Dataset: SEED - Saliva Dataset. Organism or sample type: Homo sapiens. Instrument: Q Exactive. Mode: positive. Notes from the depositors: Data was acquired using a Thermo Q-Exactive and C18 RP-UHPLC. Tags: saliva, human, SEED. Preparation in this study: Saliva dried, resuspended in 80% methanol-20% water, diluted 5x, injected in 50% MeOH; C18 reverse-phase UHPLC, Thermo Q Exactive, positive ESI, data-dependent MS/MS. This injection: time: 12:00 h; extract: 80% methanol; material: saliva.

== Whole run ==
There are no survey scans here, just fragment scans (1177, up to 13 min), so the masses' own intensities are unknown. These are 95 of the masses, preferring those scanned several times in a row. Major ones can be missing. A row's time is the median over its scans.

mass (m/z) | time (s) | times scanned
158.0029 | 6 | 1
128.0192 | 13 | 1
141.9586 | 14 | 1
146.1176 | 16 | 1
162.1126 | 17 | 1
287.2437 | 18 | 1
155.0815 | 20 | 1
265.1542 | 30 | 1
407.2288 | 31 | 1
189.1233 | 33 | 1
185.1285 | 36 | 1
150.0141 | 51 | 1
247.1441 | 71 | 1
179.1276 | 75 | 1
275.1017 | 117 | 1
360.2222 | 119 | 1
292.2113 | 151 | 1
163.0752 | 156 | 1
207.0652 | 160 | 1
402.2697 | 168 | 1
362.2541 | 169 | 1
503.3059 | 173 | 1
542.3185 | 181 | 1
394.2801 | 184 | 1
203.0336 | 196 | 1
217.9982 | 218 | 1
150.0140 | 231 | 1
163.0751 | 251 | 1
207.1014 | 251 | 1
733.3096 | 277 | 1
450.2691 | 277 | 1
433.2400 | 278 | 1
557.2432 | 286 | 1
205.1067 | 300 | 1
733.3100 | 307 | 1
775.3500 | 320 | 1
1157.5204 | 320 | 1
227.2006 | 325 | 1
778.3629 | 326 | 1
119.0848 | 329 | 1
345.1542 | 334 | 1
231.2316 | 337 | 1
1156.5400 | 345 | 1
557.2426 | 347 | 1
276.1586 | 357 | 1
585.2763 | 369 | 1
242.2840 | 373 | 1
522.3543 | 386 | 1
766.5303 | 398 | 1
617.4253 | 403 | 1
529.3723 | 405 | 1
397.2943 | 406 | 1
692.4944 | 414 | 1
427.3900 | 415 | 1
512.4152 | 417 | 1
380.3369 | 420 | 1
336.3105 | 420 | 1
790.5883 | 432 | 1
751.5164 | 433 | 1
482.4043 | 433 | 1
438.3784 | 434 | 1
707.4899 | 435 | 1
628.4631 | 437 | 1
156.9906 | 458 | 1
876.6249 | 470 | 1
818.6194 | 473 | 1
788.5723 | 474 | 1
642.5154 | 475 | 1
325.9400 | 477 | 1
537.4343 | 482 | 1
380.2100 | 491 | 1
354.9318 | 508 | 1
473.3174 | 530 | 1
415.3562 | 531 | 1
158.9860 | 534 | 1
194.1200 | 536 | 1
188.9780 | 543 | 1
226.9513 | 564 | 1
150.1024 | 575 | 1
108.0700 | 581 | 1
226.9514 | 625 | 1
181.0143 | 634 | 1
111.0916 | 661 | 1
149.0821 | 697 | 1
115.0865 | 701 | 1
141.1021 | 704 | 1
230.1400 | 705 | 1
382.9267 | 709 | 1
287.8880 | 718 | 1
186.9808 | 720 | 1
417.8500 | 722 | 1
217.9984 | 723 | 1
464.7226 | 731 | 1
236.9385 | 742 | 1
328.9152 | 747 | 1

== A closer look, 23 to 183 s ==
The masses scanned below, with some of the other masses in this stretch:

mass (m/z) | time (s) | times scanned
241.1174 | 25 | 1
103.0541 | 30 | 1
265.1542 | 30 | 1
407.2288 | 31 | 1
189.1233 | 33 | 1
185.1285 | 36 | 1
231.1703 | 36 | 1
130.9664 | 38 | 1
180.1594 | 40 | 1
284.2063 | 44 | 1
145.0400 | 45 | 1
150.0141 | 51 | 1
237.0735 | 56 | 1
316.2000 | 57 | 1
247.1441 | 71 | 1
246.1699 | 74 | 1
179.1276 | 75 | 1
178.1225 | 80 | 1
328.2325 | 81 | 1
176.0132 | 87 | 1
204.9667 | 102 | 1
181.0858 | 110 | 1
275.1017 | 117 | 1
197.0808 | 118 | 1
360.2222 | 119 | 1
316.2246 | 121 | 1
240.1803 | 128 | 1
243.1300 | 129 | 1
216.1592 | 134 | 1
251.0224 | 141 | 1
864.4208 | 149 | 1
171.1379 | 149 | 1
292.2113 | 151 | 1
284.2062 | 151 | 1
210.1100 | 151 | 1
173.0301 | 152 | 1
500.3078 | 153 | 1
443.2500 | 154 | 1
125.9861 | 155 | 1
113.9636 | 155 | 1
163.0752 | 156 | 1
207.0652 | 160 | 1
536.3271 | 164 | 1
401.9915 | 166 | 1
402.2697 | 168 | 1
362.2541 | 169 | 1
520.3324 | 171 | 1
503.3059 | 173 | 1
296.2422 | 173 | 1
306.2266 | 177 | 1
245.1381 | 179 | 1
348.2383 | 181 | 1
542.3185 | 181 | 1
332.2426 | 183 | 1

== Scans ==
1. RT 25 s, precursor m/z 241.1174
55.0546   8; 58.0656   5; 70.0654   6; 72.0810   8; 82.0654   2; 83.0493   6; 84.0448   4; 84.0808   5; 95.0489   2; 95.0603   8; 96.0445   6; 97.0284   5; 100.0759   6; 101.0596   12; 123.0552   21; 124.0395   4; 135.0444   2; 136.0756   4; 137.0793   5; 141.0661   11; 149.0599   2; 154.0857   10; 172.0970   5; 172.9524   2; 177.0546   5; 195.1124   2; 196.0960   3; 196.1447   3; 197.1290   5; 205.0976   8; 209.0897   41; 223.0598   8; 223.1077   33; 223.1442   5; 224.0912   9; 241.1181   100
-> Best ion formula, uncertain: C11H17N2O4+. A better scan would help confirm this.
Peak formulas, by exact mass: 55.0546: C4H7+; 58.0656: C3H8N+; 70.0654: C4H8N+; 72.0810: C4H10N+; 82.0654: C5H8N+; 83.0493: C5H7O+; 84.0448: C4H6NO+; 84.0808: C5H10N+; 95.0489: C6H7O+; 95.0603: C5H7N2+; 96.0445: C5H6NO+; 97.0284: C5H5O2+; 100.0759: C5H10NO+; 101.0596: C5H9O2+; 123.0552: C6H7N2O+; 124.0395: C6H6NO2+; 135.0444: C8H7O2+; 136.0756: C8H10NO+; 141.0661: C6H9N2O2+; 149.0599: C9H9O2+ (loss of C2H8N2O2); 154.0857: C8H12NO2+ (loss of C3H5NO2); 172.0970: C8H14NO3+ (loss of C3H3NO); 177.0546: C10H9O3+; 195.1124: C10H15N2O2+ (loss of CH2O2); 196.0960: C10H14NO3+ (loss of CH3NO); 197.1290: C10H17N2O2+ (loss of CO2); 205.0976: C11H13N2O2+ (loss of 2 H2O); 223.1077: C11H15N2O3+ (loss of H2O); 224.0912: C11H14NO4+ (loss of NH3); 241.1181: precursor

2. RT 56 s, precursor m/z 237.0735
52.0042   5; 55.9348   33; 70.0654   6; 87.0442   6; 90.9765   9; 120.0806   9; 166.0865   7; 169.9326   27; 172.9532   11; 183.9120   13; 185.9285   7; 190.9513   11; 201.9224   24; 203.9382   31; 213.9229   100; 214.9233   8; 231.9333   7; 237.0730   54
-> Reads as inorganic or metal-containing ion.

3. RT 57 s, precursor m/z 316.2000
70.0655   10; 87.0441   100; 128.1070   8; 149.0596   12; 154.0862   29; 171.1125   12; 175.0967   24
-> Low-mass fragments fit 154.0862 C8H12NO2+, 128.1070 C7H14NO+, 87.0441 C4H7O2+, 70.0655 C4H8N+.

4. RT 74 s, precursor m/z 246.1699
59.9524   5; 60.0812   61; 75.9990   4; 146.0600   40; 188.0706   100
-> Best ion formula, uncertain: C12H24NO4+. Much of the strong signal is not assigned to this ion.

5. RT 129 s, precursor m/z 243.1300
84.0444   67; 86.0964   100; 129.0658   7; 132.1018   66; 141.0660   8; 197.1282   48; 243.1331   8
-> Low-mass fragments fit 132.1018 C6H14NO2+, 86.0964 C5H12N+. Possible markers: 86.0964 (leucine or isoleucine immonium).

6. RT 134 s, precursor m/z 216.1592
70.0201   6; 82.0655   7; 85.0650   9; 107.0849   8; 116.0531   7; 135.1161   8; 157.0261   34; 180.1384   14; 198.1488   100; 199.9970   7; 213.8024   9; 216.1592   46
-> C11H22NO3+; most likely C11H21NO3 as [M+H]+. No structure assigned.
Peak formulas, by exact mass: 82.0655: C5H8N+; 85.0650: C5H9O+; 107.0849: C8H11+; 135.1161: C10H15+; 180.1384: C11H18NO+ (loss of 2 H2O); 198.1488: C11H20NO2+ (loss of H2O); 216.1592: precursor

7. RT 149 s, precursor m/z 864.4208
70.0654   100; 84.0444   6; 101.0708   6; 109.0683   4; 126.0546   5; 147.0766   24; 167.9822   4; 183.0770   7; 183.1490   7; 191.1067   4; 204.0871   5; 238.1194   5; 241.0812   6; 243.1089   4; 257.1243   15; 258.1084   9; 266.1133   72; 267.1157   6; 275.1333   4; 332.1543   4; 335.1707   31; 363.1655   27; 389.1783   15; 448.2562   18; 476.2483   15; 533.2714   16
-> Best ion formula, uncertain: C37H58N11O13+.
Peak formulas, by exact mass: 70.0654: C4H8N+; 84.0444: C4H6NO+; 101.0708: C4H9N2O+; 126.0546: C6H8NO2+; 147.0766: C5H11N2O3+; 183.0770: C8H11N2O3+; 183.1490: C10H19N2O+; 191.1067: C12H15O2+; 238.1194: C11H16N3O3+; 241.0812: C10H13N2O5+; 243.1089: C9H15N4O4+; 257.1243: C10H17N4O4+; 258.1084: C10H16N3O5+; 266.1133: C12H16N3O4+; 332.1543: C11H26NO10+

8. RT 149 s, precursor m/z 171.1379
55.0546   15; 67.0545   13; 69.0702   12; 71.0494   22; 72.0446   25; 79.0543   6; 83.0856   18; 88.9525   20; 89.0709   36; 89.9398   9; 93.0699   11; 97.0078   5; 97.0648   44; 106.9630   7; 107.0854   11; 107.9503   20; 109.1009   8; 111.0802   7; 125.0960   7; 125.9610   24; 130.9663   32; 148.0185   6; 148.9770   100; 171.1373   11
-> The ion is C10H19O2+. Much of the strong signal is not assigned to this ion.

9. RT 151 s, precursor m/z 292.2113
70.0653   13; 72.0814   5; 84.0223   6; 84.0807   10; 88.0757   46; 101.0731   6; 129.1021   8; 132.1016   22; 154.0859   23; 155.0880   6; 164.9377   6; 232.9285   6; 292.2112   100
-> Best ion formula, uncertain: C14H30NO5+. This ion alone may not settle the call.
Peak formulas, by exact mass: 70.0653: C4H8N+; 72.0814: C4H10N+; 84.0807: C5H10N+; 88.0757: C4H10NO+; 132.1016: C6H14NO2+; 154.0859: C8H12NO2+; 292.2112: precursor

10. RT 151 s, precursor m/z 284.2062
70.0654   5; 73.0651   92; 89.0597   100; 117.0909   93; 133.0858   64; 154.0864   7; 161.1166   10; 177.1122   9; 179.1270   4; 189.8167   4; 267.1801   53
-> [M+NH4]+ of C12H26O6; best candidate, uncertain: 3,6,9,12,15-Pentaoxaheptadecan-1-ol, CCOCCOCCOCCOCCOCCO.
Ranked candidates for C12H26O6 [M+NH4]+: 0.62 3,6,9,12,15-Pentaoxaheptadecan-1-ol, CCOCCOCCOCCOCCOCCO; 0.38 not listed
Peak formulas, by exact mass: 73.0651: C4H9O+; 89.0597: C4H9O2+; 117.0909: C6H13O2+; 133.0858: C6H13O3+; 154.0864: C8H12NO2+; 179.1270: C8H19O4+; 267.1801: C12H27O6+ (loss of NH3)

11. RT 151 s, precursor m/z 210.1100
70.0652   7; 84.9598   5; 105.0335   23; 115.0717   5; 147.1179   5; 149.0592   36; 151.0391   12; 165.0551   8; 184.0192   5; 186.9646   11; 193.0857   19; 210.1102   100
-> Best ion formula, uncertain: C9H17NNaO3+. This ion alone may not settle the call.

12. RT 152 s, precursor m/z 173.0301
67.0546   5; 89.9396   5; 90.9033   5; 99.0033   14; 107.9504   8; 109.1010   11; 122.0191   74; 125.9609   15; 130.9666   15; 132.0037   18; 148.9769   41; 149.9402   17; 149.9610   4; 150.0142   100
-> Reads as inorganic or metal-containing ion. A better scan would help confirm this.

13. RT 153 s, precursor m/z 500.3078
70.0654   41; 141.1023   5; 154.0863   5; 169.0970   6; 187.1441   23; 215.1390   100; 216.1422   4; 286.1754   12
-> C23H42N5O7+; most likely C23H41N5O7 as [M+H]+. No structure assigned.
Peak formulas, by exact mass: 70.0654: C4H8N+; 141.1023: C7H13N2O+; 154.0863: C8H12NO2+; 169.0970: C8H13N2O2+; 187.1441: C9H19N2O2+; 215.1390: C10H19N2O3+; 286.1754: C13H24N3O4+

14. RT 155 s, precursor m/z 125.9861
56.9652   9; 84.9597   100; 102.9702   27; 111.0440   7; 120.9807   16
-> Probably not a sample metabolite as such: calcium adduct ion, CaC3H4NO2+.

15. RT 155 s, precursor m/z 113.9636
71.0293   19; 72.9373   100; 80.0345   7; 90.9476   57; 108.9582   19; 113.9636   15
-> Probably not a sample metabolite as such: iron adduct ion, FeC2H4NO+.

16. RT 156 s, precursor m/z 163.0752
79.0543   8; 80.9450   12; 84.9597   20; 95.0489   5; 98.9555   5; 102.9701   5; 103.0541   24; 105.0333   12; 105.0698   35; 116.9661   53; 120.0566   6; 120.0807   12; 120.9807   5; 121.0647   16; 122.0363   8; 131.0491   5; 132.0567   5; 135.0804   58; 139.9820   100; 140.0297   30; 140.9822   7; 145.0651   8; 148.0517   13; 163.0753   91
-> Precursor loses CO to 135.0804, C2H2O to 121.0647, C2H4O2 to 103.0541. Low-mass fragments fit 135.0804 C9H11O+, 121.0647 C8H9O+, 105.0698 C8H9+, 103.0541 C8H7+, 79.0543 C6H7+.

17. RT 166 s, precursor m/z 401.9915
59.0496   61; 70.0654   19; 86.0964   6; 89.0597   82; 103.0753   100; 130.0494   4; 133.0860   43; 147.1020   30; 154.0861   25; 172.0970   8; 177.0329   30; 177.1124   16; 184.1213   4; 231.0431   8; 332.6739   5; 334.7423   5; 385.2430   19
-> Low-mass fragments fit 172.0970 C8H14NO3+, 154.0861 C8H12NO2+, 147.1020 C7H15O3+, 133.0860 C6H13O3+, 103.0753 C5H11O2+, 89.0597 C4H9O2+, 86.0964 C5H12N+, 70.0654 C4H8N+, 59.0496 C3H7O+. Possible markers: 133.0860 (polyethylene glycol unit), 89.0597 (polyethylene glycol unit), 70.0654 (proline immonium).

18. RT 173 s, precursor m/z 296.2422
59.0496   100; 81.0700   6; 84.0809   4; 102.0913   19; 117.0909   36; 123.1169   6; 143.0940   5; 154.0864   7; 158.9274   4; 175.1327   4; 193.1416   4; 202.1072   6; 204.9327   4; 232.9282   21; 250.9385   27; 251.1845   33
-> C14H34NO5+; most likely C14H30O5 as [M+NH4]+. No structure assigned.
Ranked candidates for C14H30O5 [M+NH4]+: 0.39 CCOCC(C)OCC(C)OCC(C)OCC(C)O; 0.23 2-[2-[2-(2-ethoxypropoxy)propoxy]propoxy]propan-1-ol, CCOC(C)COC(C)COC(C)COC(C)CO; 0.38 not listed
Peak formulas, by exact mass: 59.0496: C3H7O+; 81.0700: C6H9+; 117.0909: C6H13O2+; 123.1169: C9H15+; 251.1845: C12H27O5+ (loss of C2H7N)

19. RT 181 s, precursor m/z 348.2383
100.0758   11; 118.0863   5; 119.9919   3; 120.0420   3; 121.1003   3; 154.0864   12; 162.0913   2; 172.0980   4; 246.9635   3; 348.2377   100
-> Low-mass fragments fit 118.0863 C5H12NO2+, 100.0758 C5H10NO+. Ranked ion formulas (unconfirmed): C17H34NO6+, score 0.30.

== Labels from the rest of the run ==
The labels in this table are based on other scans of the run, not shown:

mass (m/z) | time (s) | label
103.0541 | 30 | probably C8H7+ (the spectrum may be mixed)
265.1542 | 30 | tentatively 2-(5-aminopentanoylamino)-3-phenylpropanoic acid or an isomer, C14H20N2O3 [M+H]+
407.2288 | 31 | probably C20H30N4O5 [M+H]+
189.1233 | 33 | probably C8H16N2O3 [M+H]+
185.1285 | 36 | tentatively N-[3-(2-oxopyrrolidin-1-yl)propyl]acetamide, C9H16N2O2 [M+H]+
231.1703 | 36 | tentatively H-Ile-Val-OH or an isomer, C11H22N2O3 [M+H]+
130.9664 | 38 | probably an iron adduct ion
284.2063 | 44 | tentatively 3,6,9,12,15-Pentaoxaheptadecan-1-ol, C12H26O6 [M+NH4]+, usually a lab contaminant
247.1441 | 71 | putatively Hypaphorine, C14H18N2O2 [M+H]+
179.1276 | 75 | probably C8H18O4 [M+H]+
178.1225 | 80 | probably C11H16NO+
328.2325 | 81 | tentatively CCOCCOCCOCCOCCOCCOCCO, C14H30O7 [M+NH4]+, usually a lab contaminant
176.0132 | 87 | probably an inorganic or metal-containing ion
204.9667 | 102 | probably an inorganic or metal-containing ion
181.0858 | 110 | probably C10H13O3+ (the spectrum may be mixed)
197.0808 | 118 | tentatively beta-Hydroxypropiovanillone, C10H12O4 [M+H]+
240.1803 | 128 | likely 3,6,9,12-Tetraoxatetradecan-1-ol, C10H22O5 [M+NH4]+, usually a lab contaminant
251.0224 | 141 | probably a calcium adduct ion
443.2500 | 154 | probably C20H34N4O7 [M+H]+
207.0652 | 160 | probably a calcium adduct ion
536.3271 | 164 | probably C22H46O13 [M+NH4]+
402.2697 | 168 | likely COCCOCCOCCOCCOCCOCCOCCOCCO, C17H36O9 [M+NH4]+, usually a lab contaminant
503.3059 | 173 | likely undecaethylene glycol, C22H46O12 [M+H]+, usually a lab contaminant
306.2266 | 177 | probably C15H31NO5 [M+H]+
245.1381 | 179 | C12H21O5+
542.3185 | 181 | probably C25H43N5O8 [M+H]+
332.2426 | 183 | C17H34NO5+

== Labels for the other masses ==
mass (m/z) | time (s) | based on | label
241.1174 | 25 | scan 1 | tentatively C11H17N2O4+
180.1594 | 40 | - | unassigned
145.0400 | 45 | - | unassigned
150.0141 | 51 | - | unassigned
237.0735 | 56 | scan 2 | probably an inorganic or metal-containing ion
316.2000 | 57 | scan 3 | unassigned
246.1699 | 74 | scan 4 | tentatively C12H24NO4+ (the spectrum may be mixed)
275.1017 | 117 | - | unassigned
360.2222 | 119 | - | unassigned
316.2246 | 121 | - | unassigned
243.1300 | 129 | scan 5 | unassigned
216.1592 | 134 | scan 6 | probably C11H21NO3 [M+H]+
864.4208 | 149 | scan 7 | tentatively C37H58N11O13+
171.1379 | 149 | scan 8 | probably C10H19O2+ (the spectrum may be mixed)
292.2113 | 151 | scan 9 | tentatively C14H30NO5+
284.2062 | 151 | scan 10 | tentatively 3,6,9,12,15-Pentaoxaheptadecan-1-ol, C12H26O6 [M+NH4]+, usually a lab contaminant
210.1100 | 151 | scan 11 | tentatively C9H17NNaO3+
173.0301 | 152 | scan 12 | probably an inorganic or metal-containing ion
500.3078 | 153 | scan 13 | probably C23H41N5O7 [M+H]+
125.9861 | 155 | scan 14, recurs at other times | probably a calcium adduct ion (perhaps background, or a peak's tail)
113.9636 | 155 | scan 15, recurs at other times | probably an iron adduct ion (perhaps background, or a peak's tail)
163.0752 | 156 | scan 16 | unassigned
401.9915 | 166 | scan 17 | unassigned
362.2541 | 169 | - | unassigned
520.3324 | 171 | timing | probably [M+NH4]+ of the molecule that gives 503.3059 (likely undecaethylene glycol), usually a lab contaminant
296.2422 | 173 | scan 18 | probably C14H30O5 [M+NH4]+
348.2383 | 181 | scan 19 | unassigned

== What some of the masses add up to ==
- At 173 s, 2 masses probably come from one molecule, likely undecaethylene glycol (C22H46O12), usually a lab contaminant: 503.3059 [M+H]+ and 520.3324 [M+NH4]+.